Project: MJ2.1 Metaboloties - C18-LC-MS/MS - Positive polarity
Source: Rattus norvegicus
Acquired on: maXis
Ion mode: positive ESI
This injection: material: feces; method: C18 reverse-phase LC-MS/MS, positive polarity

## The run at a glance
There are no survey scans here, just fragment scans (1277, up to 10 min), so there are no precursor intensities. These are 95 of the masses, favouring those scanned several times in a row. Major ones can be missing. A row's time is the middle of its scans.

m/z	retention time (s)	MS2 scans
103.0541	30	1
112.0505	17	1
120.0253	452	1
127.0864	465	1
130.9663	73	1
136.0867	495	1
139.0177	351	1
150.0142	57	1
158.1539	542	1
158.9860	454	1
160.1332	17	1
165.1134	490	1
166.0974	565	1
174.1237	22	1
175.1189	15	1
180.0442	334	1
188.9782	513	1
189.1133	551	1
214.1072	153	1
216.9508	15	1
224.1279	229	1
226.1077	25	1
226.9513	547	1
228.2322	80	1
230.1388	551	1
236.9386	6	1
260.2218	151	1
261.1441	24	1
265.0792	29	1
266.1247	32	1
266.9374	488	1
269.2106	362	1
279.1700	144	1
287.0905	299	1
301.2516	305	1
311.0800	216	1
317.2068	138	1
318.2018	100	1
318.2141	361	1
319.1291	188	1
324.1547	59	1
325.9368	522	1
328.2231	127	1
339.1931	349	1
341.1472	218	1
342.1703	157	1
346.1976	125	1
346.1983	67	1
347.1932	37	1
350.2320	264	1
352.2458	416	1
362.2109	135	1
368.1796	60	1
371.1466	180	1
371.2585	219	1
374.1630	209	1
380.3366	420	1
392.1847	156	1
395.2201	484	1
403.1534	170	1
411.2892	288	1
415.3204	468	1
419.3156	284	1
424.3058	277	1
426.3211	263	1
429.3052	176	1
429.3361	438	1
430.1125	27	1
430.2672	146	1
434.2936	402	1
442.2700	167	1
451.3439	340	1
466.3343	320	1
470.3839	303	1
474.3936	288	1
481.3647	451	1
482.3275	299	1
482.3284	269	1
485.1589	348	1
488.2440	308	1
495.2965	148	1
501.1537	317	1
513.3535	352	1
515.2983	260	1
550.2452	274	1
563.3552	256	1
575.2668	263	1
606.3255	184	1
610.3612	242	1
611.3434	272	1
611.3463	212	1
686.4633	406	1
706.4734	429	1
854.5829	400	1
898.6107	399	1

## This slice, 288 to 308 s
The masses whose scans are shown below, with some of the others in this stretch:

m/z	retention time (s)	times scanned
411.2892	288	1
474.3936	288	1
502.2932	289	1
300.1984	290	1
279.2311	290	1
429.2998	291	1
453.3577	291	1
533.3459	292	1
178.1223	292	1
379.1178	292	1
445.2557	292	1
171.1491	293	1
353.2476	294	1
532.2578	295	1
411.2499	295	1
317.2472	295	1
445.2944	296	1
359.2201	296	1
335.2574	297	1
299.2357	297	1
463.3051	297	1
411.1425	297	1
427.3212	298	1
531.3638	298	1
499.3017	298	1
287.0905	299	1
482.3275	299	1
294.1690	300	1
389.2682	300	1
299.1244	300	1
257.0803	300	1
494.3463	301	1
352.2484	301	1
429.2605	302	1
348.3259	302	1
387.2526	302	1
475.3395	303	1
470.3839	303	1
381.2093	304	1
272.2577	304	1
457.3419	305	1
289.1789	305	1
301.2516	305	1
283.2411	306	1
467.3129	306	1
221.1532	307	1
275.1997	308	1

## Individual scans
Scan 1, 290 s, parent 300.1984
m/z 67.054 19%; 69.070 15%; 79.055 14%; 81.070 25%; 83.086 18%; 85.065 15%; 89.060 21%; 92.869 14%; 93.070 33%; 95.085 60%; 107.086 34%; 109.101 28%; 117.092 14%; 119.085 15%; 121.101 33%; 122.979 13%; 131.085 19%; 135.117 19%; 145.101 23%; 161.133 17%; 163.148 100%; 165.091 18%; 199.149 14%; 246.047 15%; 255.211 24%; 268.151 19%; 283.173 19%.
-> Tentative composition C16H30NO2S+. Confidence 0.83.
Assigned peaks: m/z 283.173 C16H27O2S+ | m/z 199.149 C15H19+ | m/z 165.091 C10H13O2+ | m/z 163.148 C12H19+ | m/z 161.133 C12H17+ | m/z 145.101 C11H13+ | m/z 135.117 C10H15+ | m/z 131.085 C10H11+ | m/z 121.101 C9H13+ | m/z 119.085 C9H11+ | m/z 117.092 C6H13O2+ | m/z 109.101 C8H13+ | m/z 107.086 C8H11+ | m/z 95.085 C7H11+ | m/z 93.070 C7H9+ | m/z 85.065 C5H9O+ | m/z 83.086 C6H11+ | m/z 81.070 C6H9+ | m/z 79.055 C6H7+ | m/z 69.070 C5H9+ | m/z 67.054 C5H7+

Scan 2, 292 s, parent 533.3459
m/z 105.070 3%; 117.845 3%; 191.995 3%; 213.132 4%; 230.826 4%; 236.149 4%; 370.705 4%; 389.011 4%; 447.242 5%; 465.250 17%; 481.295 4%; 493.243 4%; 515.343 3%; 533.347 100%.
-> Tentative composition C29H50NaO7+. This scan alone may not settle the call.

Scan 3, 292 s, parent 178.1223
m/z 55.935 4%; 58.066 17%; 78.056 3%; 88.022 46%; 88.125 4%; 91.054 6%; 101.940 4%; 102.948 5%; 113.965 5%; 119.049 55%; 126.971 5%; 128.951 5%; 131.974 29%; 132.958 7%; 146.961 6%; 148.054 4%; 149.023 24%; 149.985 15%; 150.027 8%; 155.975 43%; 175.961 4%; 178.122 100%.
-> Ion formula C11H16NO+; adduct and structure open.

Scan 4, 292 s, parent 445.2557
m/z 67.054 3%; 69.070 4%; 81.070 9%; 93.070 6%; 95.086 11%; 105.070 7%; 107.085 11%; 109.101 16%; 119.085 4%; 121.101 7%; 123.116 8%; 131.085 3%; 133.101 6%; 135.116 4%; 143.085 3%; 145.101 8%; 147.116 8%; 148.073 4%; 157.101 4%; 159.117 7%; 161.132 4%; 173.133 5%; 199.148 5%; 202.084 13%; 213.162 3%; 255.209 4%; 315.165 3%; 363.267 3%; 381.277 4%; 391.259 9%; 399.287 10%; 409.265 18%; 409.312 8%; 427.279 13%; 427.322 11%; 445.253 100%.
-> Small ions: 173.133 C13H17+, 161.132 C12H17+, 159.117 C12H15+, 157.101 C12H13+, 145.101 C11H13+, 143.085 C11H11+, 135.116 C10H15+, 133.101 C10H13+, 131.085 C10H11+, 123.116 C9H15+, 121.101 C9H13+, 119.085 C9H11+, 109.101 C8H13+, 107.085 C8H11+, 105.070 C8H9+, 95.086 C7H11+, 93.070 C7H9+, 81.070 C6H9+, 69.070 C5H9+, 67.054 C5H7+.

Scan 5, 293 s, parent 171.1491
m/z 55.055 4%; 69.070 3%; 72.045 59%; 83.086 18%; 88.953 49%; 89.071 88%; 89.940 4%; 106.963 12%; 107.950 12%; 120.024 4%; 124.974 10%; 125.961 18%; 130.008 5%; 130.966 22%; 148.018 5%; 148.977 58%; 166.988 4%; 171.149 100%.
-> Ion formula C9H19N2O+; adduct and structure open.

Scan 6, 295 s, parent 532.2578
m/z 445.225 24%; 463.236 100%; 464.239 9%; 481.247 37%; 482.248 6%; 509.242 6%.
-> Tentative formulas, best first: C25H42NO9S+ 0.40.

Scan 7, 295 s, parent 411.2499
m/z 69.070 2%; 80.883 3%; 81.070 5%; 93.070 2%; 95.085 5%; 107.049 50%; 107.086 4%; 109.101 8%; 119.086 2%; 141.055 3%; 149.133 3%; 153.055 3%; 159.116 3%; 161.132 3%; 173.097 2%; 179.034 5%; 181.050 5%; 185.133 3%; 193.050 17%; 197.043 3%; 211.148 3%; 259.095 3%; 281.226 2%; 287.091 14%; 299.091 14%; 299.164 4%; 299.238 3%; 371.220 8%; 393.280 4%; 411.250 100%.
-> C24H36NaO4+; most likely C24H36O4 as [M+Na]+. No structure assigned. Confidence 0.76. Likely class: Steroids and steroid derivatives. Another ion of the same compound would help confirm this.
Assigned peaks: m/z 411.250 C24H36NaO4+ precursor | m/z 371.220 C21H32NaO4+ | m/z 299.238 C21H31O+ | m/z 299.164 C19H23O3+ | m/z 281.226 C21H29+ | m/z 259.095 C13H16NaO4+ | m/z 211.148 C16H19+ | m/z 193.050 C10H9O4+ | m/z 185.133 C14H17+ | m/z 181.050 C9H9O4+ | m/z 179.034 C9H7O4+ | m/z 173.097 C12H13O+ | m/z 161.132 C12H17+ | m/z 153.055 C8H9O3+ | m/z 149.133 C11H17+ | m/z 141.055 C7H9O3+ | m/z 119.086 C9H11+ | m/z 109.101 C8H13+ | m/z 107.086 C8H11+ | m/z 107.049 C7H7O+ | m/z 95.085 C7H11+ | m/z 93.070 C7H9+ | m/z 81.070 C6H9+ | m/z 69.070 C5H9+

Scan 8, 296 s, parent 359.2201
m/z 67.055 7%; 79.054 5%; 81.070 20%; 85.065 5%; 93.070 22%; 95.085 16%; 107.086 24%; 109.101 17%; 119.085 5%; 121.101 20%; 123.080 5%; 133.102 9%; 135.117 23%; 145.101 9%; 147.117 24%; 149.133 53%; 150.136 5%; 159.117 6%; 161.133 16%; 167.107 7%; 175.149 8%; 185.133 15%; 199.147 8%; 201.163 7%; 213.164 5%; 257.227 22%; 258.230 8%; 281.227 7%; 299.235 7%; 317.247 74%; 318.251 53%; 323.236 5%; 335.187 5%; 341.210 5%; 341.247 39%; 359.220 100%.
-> Tentative composition C20H32NaO4+. Another ion of the same compound would help confirm this. Confidence 0.73.
Assigned peaks: m/z 359.220 C20H32NaO4+ precursor | m/z 341.210 C20H30NaO3+ | m/z 257.227 C19H29+ | m/z 213.164 C16H21+ | m/z 201.163 C15H21+ | m/z 199.147 C15H19+ | m/z 185.133 C14H17+ | m/z 167.107 C10H15O2+ | m/z 161.133 C12H17+ | m/z 159.117 C12H15+ | m/z 149.133 C11H17+ | m/z 147.117 C11H15+ | m/z 145.101 C11H13+ | m/z 135.117 C10H15+ | m/z 133.102 C10H13+ | m/z 123.080 C8H11O+ | m/z 121.101 C9H13+ | m/z 119.085 C9H11+ | m/z 109.101 C8H13+ | m/z 107.086 C8H11+ | m/z 95.085 C7H11+ | m/z 93.070 C7H9+ | m/z 85.065 C5H9O+ | m/z 81.070 C6H9+ | m/z 79.054 C6H7+ | m/z 67.055 C5H7+

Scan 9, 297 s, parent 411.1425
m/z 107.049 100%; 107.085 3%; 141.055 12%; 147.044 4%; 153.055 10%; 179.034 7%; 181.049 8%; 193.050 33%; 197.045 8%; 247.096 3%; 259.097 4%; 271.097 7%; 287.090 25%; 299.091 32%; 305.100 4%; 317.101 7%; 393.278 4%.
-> C23H23O7+; most likely C23H22O7 as [M+H]+. No structure assigned. Confidence 0.97. Likely class: Diarylheptanoids.
Assigned peaks: m/z 317.101 C17H17O6+ | m/z 299.091 C17H15O5+ | m/z 287.090 C16H15O5+ | m/z 271.097 C16H15O4+ | m/z 197.045 C9H9O5+ | m/z 193.050 C10H9O4+ | m/z 181.049 C9H9O4+ | m/z 179.034 C9H7O4+ | m/z 153.055 C8H9O3+ | m/z 147.044 C9H7O2+ | m/z 141.055 C7H9O3+ | m/z 107.049 C7H7O+

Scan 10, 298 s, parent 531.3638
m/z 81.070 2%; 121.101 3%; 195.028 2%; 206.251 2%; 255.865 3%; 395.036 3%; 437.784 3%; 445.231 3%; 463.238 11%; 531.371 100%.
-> Small ions: 121.101 C9H13+, 81.070 C6H9+.

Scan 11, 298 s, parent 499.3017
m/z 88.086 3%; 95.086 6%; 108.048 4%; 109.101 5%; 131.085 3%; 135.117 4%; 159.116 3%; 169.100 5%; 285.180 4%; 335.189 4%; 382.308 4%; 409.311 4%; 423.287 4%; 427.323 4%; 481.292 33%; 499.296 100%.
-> Losses from the precursor: H2O to 481.292. Small ions: 169.100 C13H13+, 159.116 C12H15+, 135.117 C10H15+, 131.085 C10H11+, 109.101 C8H13+, 95.086 C7H11+. Tentative formulas, best first: C25H43N2O8+ 0.47.

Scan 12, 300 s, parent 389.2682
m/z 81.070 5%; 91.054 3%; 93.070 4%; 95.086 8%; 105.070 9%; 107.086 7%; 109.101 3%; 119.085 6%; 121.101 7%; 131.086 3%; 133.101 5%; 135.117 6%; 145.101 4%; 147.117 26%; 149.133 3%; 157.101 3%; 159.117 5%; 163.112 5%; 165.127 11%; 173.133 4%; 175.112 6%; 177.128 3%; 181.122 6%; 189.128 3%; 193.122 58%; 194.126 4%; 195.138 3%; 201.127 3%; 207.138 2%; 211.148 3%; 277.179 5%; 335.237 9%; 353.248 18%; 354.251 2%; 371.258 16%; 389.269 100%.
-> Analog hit: Muricholic acid | CC(CCC(=O)O)C1CCC2C3C(O)C(O)C4CC(O)CCC4(C)C3CCC12C | [M+H-2H2O]+ | delta +15.9949 | +O. That gives C24H37O4+. The link is tentative.
Assigned peaks: m/z 389.269 C24H37O4+ precursor | m/z 371.258 C24H35O3+ | m/z 353.248 C24H33O2+ | m/z 335.237 C24H31O+ | m/z 207.138 C13H19O2+ | m/z 201.127 C14H17O+ | m/z 195.138 C12H19O2+ | m/z 193.122 C12H17O2+ | m/z 189.128 C13H17O+ | m/z 181.122 C11H17O2+ | m/z 177.128 C12H17O+ | m/z 175.112 C12H15O+ | m/z 173.133 C13H17+ | m/z 165.127 C11H17O+ | m/z 163.112 C11H15O+ | m/z 159.117 C12H15+ | m/z 157.101 C12H13+ | m/z 149.133 C11H17+ | m/z 147.117 C11H15+ | m/z 145.101 C11H13+ | m/z 135.117 C10H15+ | m/z 133.101 C10H13+ | m/z 131.086 C10H11+ | m/z 121.101 C9H13+ | m/z 119.085 C9H11+ | m/z 109.101 C8H13+ | m/z 107.086 C8H11+ | m/z 105.070 C8H9+ | m/z 95.086 C7H11+ | m/z 93.070 C7H9+ | m/z 81.070 C6H9+

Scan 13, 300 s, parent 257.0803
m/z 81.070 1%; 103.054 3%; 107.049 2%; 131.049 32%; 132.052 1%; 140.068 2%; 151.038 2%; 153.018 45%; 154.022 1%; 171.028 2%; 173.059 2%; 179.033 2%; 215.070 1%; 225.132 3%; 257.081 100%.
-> Level 2: Pinocembrin | C15H12O4 | [M+H]+ | c1ccc(C2CC(=O)c3c(O)cc(O)cc3O2)cc1. Belongs to Flavonoids.
Assigned peaks: m/z 257.081 C15H13O4+ precursor | m/z 215.070 C13H11O3+ | m/z 179.033 C9H7O4+ | m/z 173.059 C11H9O2+ | m/z 153.018 C7H5O4+ | m/z 151.038 C8H7O3+ | m/z 131.049 C9H7O+ | m/z 107.049 C7H7O+ | m/z 103.054 C8H7+

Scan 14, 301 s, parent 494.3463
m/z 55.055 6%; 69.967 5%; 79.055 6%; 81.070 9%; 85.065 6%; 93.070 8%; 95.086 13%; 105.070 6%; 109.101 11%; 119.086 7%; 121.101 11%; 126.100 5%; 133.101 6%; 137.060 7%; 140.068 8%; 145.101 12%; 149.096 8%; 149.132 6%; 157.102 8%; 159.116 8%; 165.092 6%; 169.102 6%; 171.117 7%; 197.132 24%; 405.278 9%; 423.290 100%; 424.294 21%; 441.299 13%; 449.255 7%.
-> C28H48NO6+; most likely C28H44O6 as [M+NH4]+. No structure assigned. Confidence 0.91.
Assigned peaks: m/z 441.299 C28H41O4+ | m/z 423.290 C28H39O3+ | m/z 405.278 C28H37O2+ | m/z 197.132 C15H17+ | m/z 171.117 C13H15+ | m/z 169.102 C13H13+ | m/z 165.092 C10H13O2+ | m/z 159.116 C12H15+ | m/z 157.102 C12H13+ | m/z 149.132 C11H17+ | m/z 149.096 C10H13O+ | m/z 145.101 C11H13+ | m/z 137.060 C8H9O2+ | m/z 133.101 C10H13+ | m/z 121.101 C9H13+ | m/z 119.086 C9H11+ | m/z 109.101 C8H13+ | m/z 105.070 C8H9+ | m/z 95.086 C7H11+ | m/z 93.070 C7H9+ | m/z 85.065 C5H9O+ | m/z 81.070 C6H9+ | m/z 79.055 C6H7+ | m/z 55.055 C4H7+

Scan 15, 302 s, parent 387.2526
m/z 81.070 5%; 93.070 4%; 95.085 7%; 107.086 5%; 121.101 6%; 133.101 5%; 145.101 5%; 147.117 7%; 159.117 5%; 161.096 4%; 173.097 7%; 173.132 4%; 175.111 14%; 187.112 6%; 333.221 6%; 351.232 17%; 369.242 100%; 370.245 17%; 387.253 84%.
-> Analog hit: Muricholic acid | CC(CCC(=O)O)C1CCC2C3C(O)C(O)C4CC(O)CCC4(C)C3CCC12C | [M+H-2H2O]+ | delta +13.9793 | +O -H2. Ion formula C24H35O4+. The scaffold is a hypothesis.
Assigned peaks: m/z 387.253 C24H35O4+ precursor | m/z 369.242 C24H33O3+ | m/z 351.232 C24H31O2+ | m/z 333.221 C24H29O+ | m/z 187.112 C13H15O+ | m/z 175.111 C12H15O+ | m/z 173.132 C13H17+ | m/z 173.097 C12H13O+ | m/z 161.096 C11H13O+ | m/z 159.117 C12H15+ | m/z 147.117 C11H15+ | m/z 145.101 C11H13+ | m/z 133.101 C10H13+ | m/z 121.101 C9H13+ | m/z 107.086 C8H11+ | m/z 95.085 C7H11+ | m/z 93.070 C7H9+ | m/z 81.070 C6H9+

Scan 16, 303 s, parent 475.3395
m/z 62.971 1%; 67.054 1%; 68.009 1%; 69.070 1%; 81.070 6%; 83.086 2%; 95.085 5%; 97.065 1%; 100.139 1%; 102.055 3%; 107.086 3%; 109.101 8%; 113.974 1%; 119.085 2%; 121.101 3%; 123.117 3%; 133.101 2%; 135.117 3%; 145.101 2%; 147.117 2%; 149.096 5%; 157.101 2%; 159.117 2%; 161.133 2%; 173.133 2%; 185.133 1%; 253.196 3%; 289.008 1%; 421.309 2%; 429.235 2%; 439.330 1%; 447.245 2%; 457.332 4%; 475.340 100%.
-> C27H48NaO5+; most likely C27H48O5 as [M+Na]+. No structure assigned. Confidence 0.92. Likely class: Steroids and steroid derivatives. Another ion of the same compound would help confirm this.
Assigned peaks: m/z 475.340 C27H48NaO5+ precursor | m/z 253.196 C19H25+ | m/z 185.133 C14H17+ | m/z 173.133 C13H17+ | m/z 161.133 C12H17+ | m/z 159.117 C12H15+ | m/z 157.101 C12H13+ | m/z 149.096 C10H13O+ | m/z 147.117 C11H15+ | m/z 145.101 C11H13+ | m/z 135.117 C10H15+ | m/z 133.101 C10H13+ | m/z 123.117 C9H15+ | m/z 121.101 C9H13+ | m/z 119.085 C9H11+ | m/z 109.101 C8H13+ | m/z 107.086 C8H11+ | m/z 97.065 C6H9O+ | m/z 95.085 C7H11+ | m/z 83.086 C6H11+ | m/z 81.070 C6H9+ | m/z 69.070 C5H9+ | m/z 67.054 C5H7+

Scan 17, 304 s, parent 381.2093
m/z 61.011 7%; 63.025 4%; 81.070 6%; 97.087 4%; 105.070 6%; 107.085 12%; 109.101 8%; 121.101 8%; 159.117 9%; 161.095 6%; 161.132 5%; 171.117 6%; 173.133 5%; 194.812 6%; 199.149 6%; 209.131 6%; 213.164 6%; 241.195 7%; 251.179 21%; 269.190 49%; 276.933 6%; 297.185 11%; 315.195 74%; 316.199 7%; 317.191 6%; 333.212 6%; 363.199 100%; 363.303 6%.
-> Tentative composition C21H33O4S+. Confidence 0.54.
Assigned peaks: m/z 363.199 C21H31O3S+ | m/z 315.195 C20H27O3+ | m/z 297.185 C20H25O2+ | m/z 269.190 C19H25O+ | m/z 251.179 C19H23+ | m/z 241.195 C18H25+ | m/z 213.164 C16H21+ | m/z 173.133 C13H17+ | m/z 171.117 C13H15+ | m/z 161.132 C12H17+ | m/z 161.095 C11H13O+ | m/z 159.117 C12H15+ | m/z 121.101 C9H13+ | m/z 109.101 C8H13+ | m/z 107.085 C8H11+ | m/z 105.070 C8H9+ | m/z 81.070 C6H9+ | m/z 61.011 C2H5S+

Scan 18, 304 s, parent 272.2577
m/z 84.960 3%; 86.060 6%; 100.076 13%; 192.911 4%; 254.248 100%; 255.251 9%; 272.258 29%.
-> C16H34NO2+; most likely C16H33NO2 as [M+H]+. No structure assigned. Confidence 0.81.
Assigned peaks: m/z 272.258 C16H34NO2+ precursor | m/z 254.248 C16H32NO+ | m/z 100.076 C5H10NO+ | m/z 86.060 C4H8NO+
Candidates for C16H33NO2 [M+H]+, with the chance of each: CCCCCCCCCCCCN1CCOC(O)C1 (in silico): 11% | none of these: 89%

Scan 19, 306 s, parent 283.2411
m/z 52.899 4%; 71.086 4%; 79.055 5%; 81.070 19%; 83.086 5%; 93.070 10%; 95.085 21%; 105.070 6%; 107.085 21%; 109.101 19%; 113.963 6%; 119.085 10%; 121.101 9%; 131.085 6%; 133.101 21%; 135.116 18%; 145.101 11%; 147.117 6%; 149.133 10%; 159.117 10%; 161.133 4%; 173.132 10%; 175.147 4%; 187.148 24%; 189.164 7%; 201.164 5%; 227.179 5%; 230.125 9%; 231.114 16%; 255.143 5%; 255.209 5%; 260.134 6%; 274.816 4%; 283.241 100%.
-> Ion formula C21H31+; adduct and structure open. Confidence 0.99.
Assigned peaks: m/z 283.241 C21H31+ precursor | m/z 255.209 C19H27+ | m/z 227.179 C17H23+ | m/z 201.164 C15H21+ | m/z 189.164 C14H21+ | m/z 187.148 C14H19+ | m/z 173.132 C13H17+ | m/z 161.133 C12H17+ | m/z 159.117 C12H15+ | m/z 149.133 C11H17+ | m/z 147.117 C11H15+ | m/z 145.101 C11H13+ | m/z 135.116 C10H15+ | m/z 133.101 C10H13+ | m/z 131.085 C10H11+ | m/z 121.101 C9H13+ | m/z 119.085 C9H11+ | m/z 109.101 C8H13+ | m/z 107.085 C8H11+ | m/z 105.070 C8H9+ | m/z 95.085 C7H11+ | m/z 93.070 C7H9+ | m/z 83.086 C6H11+ | m/z 81.070 C6H9+ | m/z 79.055 C6H7+ | m/z 71.086 C5H11+
Candidates for C21H34O2 [M+H-2H2O]+, with the chance of each: C=CC1CCC2C3C(O)CC4CC(O)CCC4(C)C3CCC12C: 13% | C=CC1CCC2C3CCC4CC(O)CCC4(C)C3CC(O)C12C: 7% | none of these: 80%

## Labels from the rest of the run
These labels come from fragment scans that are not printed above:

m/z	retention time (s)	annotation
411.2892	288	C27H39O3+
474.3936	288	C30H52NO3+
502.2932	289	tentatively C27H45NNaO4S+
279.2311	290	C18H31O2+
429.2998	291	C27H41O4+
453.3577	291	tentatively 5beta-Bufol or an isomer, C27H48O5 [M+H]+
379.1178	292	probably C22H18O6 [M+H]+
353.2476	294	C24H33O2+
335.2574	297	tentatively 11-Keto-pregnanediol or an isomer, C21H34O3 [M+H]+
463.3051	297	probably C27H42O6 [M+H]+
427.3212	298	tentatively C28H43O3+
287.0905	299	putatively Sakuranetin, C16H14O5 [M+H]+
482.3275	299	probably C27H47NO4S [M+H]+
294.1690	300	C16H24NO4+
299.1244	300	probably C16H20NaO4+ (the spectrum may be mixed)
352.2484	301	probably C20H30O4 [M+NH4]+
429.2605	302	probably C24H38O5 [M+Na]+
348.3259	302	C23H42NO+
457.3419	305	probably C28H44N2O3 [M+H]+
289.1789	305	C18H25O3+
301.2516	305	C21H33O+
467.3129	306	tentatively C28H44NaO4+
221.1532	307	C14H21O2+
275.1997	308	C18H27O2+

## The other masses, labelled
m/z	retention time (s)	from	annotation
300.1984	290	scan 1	tentatively C16H30NO2S+
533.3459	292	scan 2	tentatively C29H50NaO7+
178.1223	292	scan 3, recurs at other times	probably C11H16NO+ (perhaps background, or a peak's tail)
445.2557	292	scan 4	no label
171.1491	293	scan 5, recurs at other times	probably C9H19N2O+ (perhaps background, or a peak's tail)
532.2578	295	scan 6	no label
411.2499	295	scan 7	probably C24H36O4 [M+Na]+
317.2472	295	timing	probably [M+H-H2O]+ of the molecule that gives 335.2574 (tentatively 11-Keto-pregnanediol or an isomer)
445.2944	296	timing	probably [M+H-H2O]+ of the molecule that gives 463.3051 (C27H42O6)
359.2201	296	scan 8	tentatively C20H32NaO4+
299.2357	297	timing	probably [M+H-2H2O]+ of the molecule that gives 335.2574 (tentatively 11-Keto-pregnanediol or an isomer)
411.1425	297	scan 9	probably C23H22O7 [M+H]+
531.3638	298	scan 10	no label
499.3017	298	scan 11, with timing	probably [M+Na]+ of the molecule that gives 494.3463 (C28H44O6)
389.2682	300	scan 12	C24H37O4+
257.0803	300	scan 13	putatively Pinocembrin, C15H12O4 [M+H]+
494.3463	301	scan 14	probably C28H44O6 [M+NH4]+
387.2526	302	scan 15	C24H35O4+
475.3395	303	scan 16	probably C27H48O5 [M+Na]+
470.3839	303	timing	probably [M+NH4]+ of the molecule that gives 475.3395 (C27H48O5)
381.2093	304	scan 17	tentatively C21H33O4S+
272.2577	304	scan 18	probably C16H33NO2 [M+H]+
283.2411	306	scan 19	C21H31+

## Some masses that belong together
- At 297 s, 3 masses probably come from one molecule, tentatively 11-Keto-pregnanediol or an isomer (C21H34O3): 335.2574 [M+H]+, 317.2472 [M+H-H2O]+ and 299.2357 [M+H-2H2O]+.
- At 297 s, 2 masses probably come from one molecule, C27H42O6: 463.3051 [M+H]+ and 445.2944 [M+H-H2O]+.
- At 301 s, 2 masses probably come from one molecule, C28H44O6: 494.3463 [M+NH4]+ and 499.3017 [M+Na]+.
- At 303 s, 2 masses probably come from one molecule, C27H48O5: 475.3395 [M+Na]+ and 470.3839 [M+NH4]+.